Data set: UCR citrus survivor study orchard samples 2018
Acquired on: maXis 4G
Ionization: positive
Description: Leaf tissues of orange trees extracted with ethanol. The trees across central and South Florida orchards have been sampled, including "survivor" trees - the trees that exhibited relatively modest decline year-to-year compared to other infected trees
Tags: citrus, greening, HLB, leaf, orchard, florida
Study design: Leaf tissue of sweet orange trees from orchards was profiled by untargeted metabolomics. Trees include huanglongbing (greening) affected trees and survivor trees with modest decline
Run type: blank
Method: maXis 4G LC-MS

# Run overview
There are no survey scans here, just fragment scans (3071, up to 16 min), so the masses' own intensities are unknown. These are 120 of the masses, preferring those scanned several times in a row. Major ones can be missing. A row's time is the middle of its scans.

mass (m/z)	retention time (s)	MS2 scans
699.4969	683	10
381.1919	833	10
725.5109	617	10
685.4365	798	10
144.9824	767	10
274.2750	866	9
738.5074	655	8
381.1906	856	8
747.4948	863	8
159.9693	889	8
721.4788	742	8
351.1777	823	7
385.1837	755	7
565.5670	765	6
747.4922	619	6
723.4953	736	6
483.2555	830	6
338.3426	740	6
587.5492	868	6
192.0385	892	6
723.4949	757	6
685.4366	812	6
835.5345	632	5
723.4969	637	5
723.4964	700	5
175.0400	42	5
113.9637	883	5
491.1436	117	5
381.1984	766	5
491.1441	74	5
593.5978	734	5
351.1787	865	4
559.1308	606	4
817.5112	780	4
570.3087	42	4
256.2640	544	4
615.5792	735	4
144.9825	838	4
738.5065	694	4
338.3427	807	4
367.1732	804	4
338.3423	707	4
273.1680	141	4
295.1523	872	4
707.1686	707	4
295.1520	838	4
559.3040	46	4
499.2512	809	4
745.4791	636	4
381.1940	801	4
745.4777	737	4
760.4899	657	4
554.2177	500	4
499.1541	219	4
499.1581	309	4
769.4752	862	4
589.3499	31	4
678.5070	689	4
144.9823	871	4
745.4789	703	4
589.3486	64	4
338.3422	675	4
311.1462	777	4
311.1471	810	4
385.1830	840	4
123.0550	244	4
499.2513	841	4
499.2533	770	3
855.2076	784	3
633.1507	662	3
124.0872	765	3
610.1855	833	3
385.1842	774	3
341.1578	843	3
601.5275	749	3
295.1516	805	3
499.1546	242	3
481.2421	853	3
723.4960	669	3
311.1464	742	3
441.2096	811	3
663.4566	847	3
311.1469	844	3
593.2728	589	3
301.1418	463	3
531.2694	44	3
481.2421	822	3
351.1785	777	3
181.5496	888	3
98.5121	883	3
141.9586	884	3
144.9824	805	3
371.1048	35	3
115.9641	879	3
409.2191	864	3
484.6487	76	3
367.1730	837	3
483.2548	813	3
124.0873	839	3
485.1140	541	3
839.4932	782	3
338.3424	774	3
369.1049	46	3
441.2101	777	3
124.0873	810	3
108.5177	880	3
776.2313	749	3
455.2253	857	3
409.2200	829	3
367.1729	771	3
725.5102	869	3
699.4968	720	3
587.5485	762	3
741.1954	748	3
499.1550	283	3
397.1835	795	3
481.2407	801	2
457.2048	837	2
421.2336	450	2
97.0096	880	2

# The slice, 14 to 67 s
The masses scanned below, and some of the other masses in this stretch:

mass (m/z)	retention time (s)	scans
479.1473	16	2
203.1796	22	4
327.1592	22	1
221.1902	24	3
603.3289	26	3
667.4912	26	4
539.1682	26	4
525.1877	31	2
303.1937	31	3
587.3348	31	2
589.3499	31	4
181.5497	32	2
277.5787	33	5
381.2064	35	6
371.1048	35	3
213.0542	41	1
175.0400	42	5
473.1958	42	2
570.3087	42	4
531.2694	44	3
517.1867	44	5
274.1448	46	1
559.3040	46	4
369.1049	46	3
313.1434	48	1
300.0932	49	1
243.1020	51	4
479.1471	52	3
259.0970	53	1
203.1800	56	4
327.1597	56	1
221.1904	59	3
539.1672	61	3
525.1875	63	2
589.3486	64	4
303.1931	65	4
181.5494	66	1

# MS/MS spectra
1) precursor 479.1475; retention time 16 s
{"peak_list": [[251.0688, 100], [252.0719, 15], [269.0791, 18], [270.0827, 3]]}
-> The ion is C28H24NaO6+. (p = 0.99). Class: Coumarins and derivatives.
Peaks:
- 269.0791 = C14H14NaO4+
- 251.0688 = C14H12NaO3+

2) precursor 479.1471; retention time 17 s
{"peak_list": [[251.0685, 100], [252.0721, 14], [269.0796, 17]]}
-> The ion is C28H24NaO6+. (p = 0.99).
Peaks:
- 269.0796 = C14H14NaO4+
- 251.0685 = C14H12NaO3+

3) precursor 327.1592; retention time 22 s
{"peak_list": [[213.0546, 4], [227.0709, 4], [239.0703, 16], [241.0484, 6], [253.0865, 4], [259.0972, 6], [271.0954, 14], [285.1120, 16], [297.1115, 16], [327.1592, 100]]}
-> The ion is C20H23O4+. (p = 1.00).
Peaks:
- 327.1592 = C20H23O4+ (precursor)
- 297.1115 = C18H17O4+ loss of C2H6
- 285.1120 = C17H17O4+ loss of C3H6
- 271.0954 = C16H15O4+ loss of C4H8
- 259.0972 = C15H15O4+ loss of C5H8
- 253.0865 = C16H13O3+ loss of C4H10O
- 239.0703 = C15H11O3+ loss of C5H12O
- 227.0709 = C14H11O3+
- 213.0546 = C13H9O3+

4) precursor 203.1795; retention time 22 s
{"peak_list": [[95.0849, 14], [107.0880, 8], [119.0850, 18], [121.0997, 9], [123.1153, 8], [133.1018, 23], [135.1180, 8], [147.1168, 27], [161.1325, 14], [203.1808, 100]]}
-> The ion is C15H23+. (p = 1.00).
Peaks:
- 203.1808 = C15H23+ (precursor)
- 161.1325 = C12H17+ loss of C3H6
- 147.1168 = C11H15+ loss of C4H8
- 135.1180 = C10H15+ loss of C5H8
- 133.1018 = C10H13+ loss of C5H10
- 119.0850 = C9H11+ loss of C6H12
- 95.0849 = C7H11+

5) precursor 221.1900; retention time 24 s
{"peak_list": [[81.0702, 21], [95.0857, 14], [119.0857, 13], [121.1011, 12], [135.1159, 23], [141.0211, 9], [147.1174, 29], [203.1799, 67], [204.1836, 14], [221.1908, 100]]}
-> The ion is C15H25O+. (p = 1.00).
Peaks:
- 221.1908 = C15H25O+ (precursor)
- 203.1799 = C15H23+ loss of H2O
- 147.1174 = C11H15+ loss of C4H10O
- 121.1011 = C9H13+
- 119.0857 = C9H11+
- 95.0857 = C7H11+
- 81.0702 = C6H9+

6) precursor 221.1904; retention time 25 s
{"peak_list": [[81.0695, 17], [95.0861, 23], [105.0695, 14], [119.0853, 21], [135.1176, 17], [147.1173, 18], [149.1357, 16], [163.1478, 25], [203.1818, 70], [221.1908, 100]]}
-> The ion is C15H25O+. (p = 1.00).
Peaks:
- 221.1908 = C15H25O+ (precursor)
- 163.1478 = C12H19+ loss of C3H6O
- 147.1173 = C11H15+ loss of C4H10O
- 135.1176 = C10H15+ loss of C5H10O
- 119.0853 = C9H11+
- 105.0695 = C8H9+
- 95.0861 = C7H11+
- 81.0695 = C6H9+
Ranked candidates for C15H24O [M+H]+:
- b-Caryophyllene oxide, C=C1CCC2OC2(C)CCC2C1CC2(C)C (0.24)
- none of these (0.76)

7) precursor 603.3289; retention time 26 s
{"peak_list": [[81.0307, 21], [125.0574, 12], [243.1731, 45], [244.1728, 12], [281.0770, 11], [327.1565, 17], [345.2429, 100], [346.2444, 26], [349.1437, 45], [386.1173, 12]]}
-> No annotation.

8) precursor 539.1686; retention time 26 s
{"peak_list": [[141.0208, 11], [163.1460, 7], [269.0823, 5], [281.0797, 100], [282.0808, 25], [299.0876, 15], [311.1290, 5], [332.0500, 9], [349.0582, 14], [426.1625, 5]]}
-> The ion is C30H28NaO8+. (p = 0.98).
Peaks:
- 311.1290 = C19H19O4+
- 269.0823 = C16H13O4+

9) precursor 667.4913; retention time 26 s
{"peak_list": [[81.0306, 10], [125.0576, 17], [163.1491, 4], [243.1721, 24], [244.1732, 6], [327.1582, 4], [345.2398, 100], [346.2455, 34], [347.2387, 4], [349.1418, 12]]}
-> Tentative composition C40H68NaO6+. (p = 0.57).
Peaks:
- 345.2398 = C20H34NaO3+
- 243.1721 = C15H24NaO+
- 163.1491 = C12H19+
- 125.0576 = C5H10NaO2+
- 81.0306 = C3H6NaO+

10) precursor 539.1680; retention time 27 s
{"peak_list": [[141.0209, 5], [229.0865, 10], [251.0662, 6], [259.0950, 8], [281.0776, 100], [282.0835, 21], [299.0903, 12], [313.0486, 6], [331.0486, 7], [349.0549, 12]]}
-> The ion is C30H28NaO8+. (p = 0.93).
Peaks:
- 281.0776 = C15H14NaO4+
- 259.0950 = C13H16NaO4+
- 229.0865 = C14H13O3+

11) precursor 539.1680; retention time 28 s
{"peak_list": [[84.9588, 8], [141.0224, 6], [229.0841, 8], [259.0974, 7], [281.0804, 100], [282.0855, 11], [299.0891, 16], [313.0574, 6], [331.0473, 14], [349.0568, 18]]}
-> The ion is C30H28NaO8+. (p = 0.91).
Peaks:
- 299.0891 = C15H16NaO5+
- 281.0804 = C17H13O4+
- 259.0974 = C15H15O4+
- 229.0841 = C12H14NaO3+

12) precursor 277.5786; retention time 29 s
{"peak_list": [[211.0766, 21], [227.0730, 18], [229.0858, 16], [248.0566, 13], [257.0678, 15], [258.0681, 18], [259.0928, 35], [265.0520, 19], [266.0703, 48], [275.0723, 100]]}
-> Not annotated.

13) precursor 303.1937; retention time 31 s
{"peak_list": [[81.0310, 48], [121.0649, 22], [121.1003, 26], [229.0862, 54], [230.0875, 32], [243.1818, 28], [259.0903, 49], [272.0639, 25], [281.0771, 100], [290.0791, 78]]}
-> No annotation.

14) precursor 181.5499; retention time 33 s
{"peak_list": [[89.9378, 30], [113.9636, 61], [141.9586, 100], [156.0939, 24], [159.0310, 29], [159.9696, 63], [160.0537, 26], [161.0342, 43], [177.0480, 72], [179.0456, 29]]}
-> Reads as inorganic or metal-containing ion. A better scan would help confirm this. (p = 0.76)

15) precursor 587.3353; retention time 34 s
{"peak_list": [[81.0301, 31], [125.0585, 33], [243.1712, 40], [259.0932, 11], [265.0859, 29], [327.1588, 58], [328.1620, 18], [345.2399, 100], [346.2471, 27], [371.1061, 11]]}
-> Likely formula C35H48O6 ([M+Na]+, ion C35H48NaO6+). (p = 0.84).
Peaks:
- 345.2399 = C20H34NaO3+
- 265.0859 = C17H13O3+
- 259.0932 = C13H16NaO4+
- 243.1712 = C15H24NaO+

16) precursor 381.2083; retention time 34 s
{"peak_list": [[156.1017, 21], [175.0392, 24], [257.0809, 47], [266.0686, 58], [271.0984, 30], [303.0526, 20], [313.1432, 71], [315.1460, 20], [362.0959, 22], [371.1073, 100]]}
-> Tentative composition C24H29O4+. A better scan would help confirm this. Some main peaks are unassigned, so the spectrum may be mixed.

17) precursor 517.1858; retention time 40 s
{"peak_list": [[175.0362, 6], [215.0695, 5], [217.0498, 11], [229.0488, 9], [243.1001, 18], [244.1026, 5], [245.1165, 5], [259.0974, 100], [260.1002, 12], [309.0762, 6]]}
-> The ion is C30H29O8+. (p = 0.93).
Peaks:
- 309.0762 = C18H13O5+
- 259.0974 = C15H15O4+
- 245.1165 = C15H17O3+
- 229.0488 = C13H9O4+
- 217.0498 = C12H9O4+
- 215.0695 = C13H11O3+

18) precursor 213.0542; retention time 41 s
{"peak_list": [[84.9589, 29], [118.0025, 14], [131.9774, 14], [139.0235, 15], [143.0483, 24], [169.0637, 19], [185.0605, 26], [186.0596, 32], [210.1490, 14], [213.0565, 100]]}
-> Mass differences fit CO to 185.0605, CO2 to 169.0637.

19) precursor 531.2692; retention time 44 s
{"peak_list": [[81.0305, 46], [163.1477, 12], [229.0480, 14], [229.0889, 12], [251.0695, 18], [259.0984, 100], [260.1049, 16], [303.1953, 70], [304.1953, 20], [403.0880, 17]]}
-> Tentative composition C31H40NaO6+. A better scan would help confirm this. (p = 0.79).
Peaks:
- 303.1953 = C19H27O3+
- 260.1049 = C15H16O4+•
- 229.0480 = C11H10NaO4+
- 163.1477 = C12H19+
- 81.0305 = C3H6NaO+

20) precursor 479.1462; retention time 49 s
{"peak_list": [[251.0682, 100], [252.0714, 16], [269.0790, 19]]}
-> The ion is C28H24NaO6+. (p = 0.99).
Peaks:
- 269.0790 = C14H14NaO4+
- 251.0682 = C14H12NaO3+

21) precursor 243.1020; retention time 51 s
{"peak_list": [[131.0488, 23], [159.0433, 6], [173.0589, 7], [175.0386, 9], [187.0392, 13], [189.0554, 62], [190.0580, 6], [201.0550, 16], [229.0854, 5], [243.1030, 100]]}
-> The ion is C15H15O3+. (p = 1.00).
Peaks:
- 243.1030 = C15H15O3+ (precursor)
- 229.0854 = C14H13O3+ loss of CH2
- 201.0550 = C12H9O3+ loss of C3H6
- 189.0554 = C11H9O3+ loss of C4H6
- 187.0392 = C11H7O3+ loss of C4H8
- 175.0386 = C10H7O3+ loss of C5H8
- 159.0433 = C10H7O2+ loss of C5H8O
- 131.0488 = C9H7O+

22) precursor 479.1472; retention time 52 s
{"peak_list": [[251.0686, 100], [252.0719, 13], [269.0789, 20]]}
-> The ion is C28H24NaO6+. (p = 0.99).
Peaks:
- 269.0789 = C14H14NaO4+
- 251.0686 = C14H12NaO3+

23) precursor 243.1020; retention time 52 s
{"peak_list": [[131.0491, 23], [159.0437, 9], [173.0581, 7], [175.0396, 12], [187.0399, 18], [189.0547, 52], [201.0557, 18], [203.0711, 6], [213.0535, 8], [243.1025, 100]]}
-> The ion is C15H15O3+. (p = 1.00).
Peaks:
- 243.1025 = C15H15O3+ (precursor)
- 203.0711 = C12H11O3+ loss of C3H4
- 201.0557 = C12H9O3+ loss of C3H6
- 189.0547 = C11H9O3+ loss of C4H6
- 187.0399 = C11H7O3+ loss of C4H8
- 175.0396 = C10H7O3+ loss of C5H8
- 159.0437 = C10H7O2+ loss of C5H8O
- 131.0491 = C9H7O+

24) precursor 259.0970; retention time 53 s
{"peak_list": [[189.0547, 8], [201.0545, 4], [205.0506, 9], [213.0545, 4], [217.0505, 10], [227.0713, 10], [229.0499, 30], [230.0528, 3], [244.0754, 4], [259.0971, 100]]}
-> Likely formula C15H14O4 ([M+H]+, ion C15H15O4+). (p = 0.90).
Peaks:
- 259.0971 = C15H15O4+ (precursor)
- 229.0499 = C13H9O4+ loss of C2H6
- 227.0713 = C14H11O3+ loss of CH4O
- 217.0505 = C12H9O4+ loss of C3H6
- 213.0545 = C13H9O3+ loss of C2H6O
- 205.0506 = C11H9O4+ loss of C4H6
- 201.0545 = C12H9O3+ loss of C3H6O
- 189.0547 = C11H9O3+ loss of C4H6O
Ranked candidates for C15H14O4 [M+H]+:
- Xanthoxyletin, COc1c2c(cc3oc(=O)ccc13)OC(C)(C)C=C2 (0.24)
- 5-Methoxyseselin, COc1cc2c(c3oc(=O)ccc13)C=CC(C)(C)O2 (0.07)
- none of these (0.69)

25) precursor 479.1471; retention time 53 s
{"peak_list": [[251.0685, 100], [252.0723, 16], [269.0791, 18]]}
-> The ion is C28H24NaO6+. (p = 0.99). Class: Coumarins and derivatives.
Peaks:
- 269.0791 = C14H14NaO4+
- 251.0685 = C14H12NaO3+

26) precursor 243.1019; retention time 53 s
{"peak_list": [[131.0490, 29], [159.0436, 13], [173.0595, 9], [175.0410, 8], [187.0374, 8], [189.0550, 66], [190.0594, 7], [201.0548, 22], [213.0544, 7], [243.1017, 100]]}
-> The ion is C15H15O3+. (p = 1.00).
Peaks:
- 243.1017 = C15H15O3+ (precursor)
- 213.0544 = C13H9O3+ loss of C2H6
- 201.0548 = C12H9O3+ loss of C3H6
- 189.0550 = C11H9O3+ loss of C4H6
- 173.0595 = C11H9O2+ loss of C4H6O
- 159.0436 = C10H7O2+ loss of C5H8O
- 131.0490 = C9H7O+

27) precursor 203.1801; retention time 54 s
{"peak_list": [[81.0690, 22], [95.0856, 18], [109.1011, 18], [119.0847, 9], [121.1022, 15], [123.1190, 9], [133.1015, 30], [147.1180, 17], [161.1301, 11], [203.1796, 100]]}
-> The ion is C15H23+. (p = 0.99).
Peaks:
- 203.1796 = C15H23+ (precursor)
- 147.1180 = C11H15+ loss of C4H8
- 133.1015 = C10H13+ loss of C5H10
- 121.1022 = C9H13+ loss of C6H10
- 109.1011 = C8H13+ loss of C7H10
- 95.0856 = C7H11+
- 81.0690 = C6H9+

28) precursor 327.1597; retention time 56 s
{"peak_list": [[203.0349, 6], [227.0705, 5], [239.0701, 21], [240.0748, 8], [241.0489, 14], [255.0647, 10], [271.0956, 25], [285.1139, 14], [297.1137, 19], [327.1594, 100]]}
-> Likely formula C20H22O4 ([M+H]+, ion C20H23O4+). (p = 0.98).
Peaks:
- 327.1594 = C20H23O4+ (precursor)
- 297.1137 = C18H17O4+ loss of C2H6
- 285.1139 = C17H17O4+ loss of C3H6
- 271.0956 = C16H15O4+ loss of C4H8
- 255.0647 = C15H11O4+ loss of C5H12
- 241.0489 = C14H9O4+ loss of C6H14
- 239.0701 = C15H11O3+ loss of C5H12O
- 227.0705 = C14H11O3+
- 203.0349 = C11H7O4+
Ranked candidates for C20H22O4 [M+H]+:
- Dentatin, C=CC(C)(C)c1c2c(c(OC)c3ccc(=O)oc13)C=CC(C)(C)O2 (0.29)
- C=CC(C)(C)c1c(OC)c2c(c3ccc(=O)oc13)OC(C)(C)C=C2 (0.17)
- none of these (0.54)

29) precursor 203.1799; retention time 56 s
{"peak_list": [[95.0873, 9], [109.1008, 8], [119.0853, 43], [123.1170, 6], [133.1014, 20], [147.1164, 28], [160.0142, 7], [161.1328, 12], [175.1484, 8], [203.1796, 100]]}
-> The ion is C15H23+. (p = 1.00).
Peaks:
- 203.1796 = C15H23+ (precursor)
- 175.1484 = C13H19+ loss of C2H4
- 161.1328 = C12H17+ loss of C3H6
- 147.1164 = C11H15+ loss of C4H8
- 133.1014 = C10H13+ loss of C5H10
- 123.1170 = C9H15+ loss of C6H8
- 119.0853 = C9H11+ loss of C6H12
- 109.1008 = C8H13+ loss of C7H10
Ranked candidates for C15H24O [M+H-H2O]+:
- b-Caryophyllene oxide, C=C1CCC2OC2(C)CCC2C1CC2(C)C (0.08)
- C=C1CCC(C(C)C)=CC2C1CCC2(C)O (0.04)
- none of these (0.88)

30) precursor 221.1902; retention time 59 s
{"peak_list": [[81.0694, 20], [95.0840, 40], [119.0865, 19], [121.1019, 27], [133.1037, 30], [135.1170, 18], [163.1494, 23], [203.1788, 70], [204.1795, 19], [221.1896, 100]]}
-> The ion is C15H25O+. (p = 1.00).
Peaks:
- 221.1896 = C15H25O+ (precursor)
- 203.1788 = C15H23+ loss of H2O
- 135.1170 = C10H15+ loss of C5H10O
- 121.1019 = C9H13+
- 119.0865 = C9H11+
- 81.0694 = C6H9+
Ranked candidates for C15H24O [M+H]+:
- b-Caryophyllene oxide, C=C1CCC2OC2(C)CCC2C1CC2(C)C (0.21)
- Isoaromadendrene oxide, CC1CCC2C1C1C(CCC23CO3)C1(C)C (0.05)
- none of these (0.74)

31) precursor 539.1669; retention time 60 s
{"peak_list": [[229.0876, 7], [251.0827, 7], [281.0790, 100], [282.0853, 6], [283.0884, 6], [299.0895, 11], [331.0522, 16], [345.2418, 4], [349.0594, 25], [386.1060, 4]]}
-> The ion is C30H28NaO8+. (p = 0.94).
Peaks:
- 299.0895 = C15H16NaO5+
- 281.0790 = C15H14NaO4+

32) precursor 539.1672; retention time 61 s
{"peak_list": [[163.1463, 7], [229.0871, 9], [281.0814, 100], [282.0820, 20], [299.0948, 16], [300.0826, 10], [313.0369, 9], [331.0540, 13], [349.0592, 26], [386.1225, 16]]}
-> The ion is C30H28NaO8+. (p = 0.95).
Peaks:
- 281.0814 = C17H13O4+
- 229.0871 = C14H13O3+

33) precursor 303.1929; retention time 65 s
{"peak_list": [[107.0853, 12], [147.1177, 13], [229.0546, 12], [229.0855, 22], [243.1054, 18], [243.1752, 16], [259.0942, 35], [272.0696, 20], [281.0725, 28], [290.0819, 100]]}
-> Fragments with one fitting formula: 147.1177 C11H15+, 107.0853 C8H11+.

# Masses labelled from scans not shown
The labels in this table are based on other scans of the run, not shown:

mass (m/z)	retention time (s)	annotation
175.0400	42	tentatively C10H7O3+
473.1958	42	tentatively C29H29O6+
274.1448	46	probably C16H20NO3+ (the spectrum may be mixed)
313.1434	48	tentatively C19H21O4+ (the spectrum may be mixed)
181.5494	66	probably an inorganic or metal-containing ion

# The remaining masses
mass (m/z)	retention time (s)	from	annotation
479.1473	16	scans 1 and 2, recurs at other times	C28H24NaO6+ (perhaps background, or a peak's tail)
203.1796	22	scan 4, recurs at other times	C15H23+ (perhaps background, or a peak's tail)
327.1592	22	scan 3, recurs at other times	C20H23O4+ (perhaps background, or a peak's tail)
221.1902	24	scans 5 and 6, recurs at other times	C15H25O+ (perhaps background, or a peak's tail)
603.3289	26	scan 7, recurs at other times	unknown (perhaps background, or a peak's tail)
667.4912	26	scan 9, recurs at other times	tentatively C40H68NaO6+ (perhaps background, or a peak's tail)
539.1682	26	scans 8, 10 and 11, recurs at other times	C30H28NaO8+ (perhaps background, or a peak's tail)
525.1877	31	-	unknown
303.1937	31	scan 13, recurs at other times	unknown (perhaps background, or a peak's tail)
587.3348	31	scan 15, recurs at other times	probably C35H48O6 [M+Na]+ (perhaps background, or a peak's tail)
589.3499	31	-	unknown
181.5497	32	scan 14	probably an inorganic or metal-containing ion
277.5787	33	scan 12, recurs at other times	unknown (perhaps background, or a peak's tail)
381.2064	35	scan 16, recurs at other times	tentatively C24H29O4+ (the spectrum may be mixed) (perhaps background, or a peak's tail)
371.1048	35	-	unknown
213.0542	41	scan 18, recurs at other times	unknown (perhaps background, or a peak's tail)
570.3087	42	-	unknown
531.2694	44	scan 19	tentatively C31H40NaO6+
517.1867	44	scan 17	C30H29O8+
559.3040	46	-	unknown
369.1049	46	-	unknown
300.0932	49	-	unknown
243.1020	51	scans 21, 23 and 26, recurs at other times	C15H15O3+ (perhaps background, or a peak's tail)
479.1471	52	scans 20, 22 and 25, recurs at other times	C28H24NaO6+ (perhaps background, or a peak's tail)
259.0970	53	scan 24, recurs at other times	probably C15H14O4 [M+H]+ (perhaps background, or a peak's tail)
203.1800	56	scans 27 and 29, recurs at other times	C15H23+ (perhaps background, or a peak's tail)
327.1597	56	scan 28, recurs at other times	probably C20H22O4 [M+H]+ (perhaps background, or a peak's tail)
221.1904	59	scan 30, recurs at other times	C15H25O+ (perhaps background, or a peak's tail)
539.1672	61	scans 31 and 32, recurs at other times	C30H28NaO8+ (perhaps background, or a peak's tail)
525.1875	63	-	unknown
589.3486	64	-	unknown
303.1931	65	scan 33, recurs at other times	unknown (perhaps background, or a peak's tail)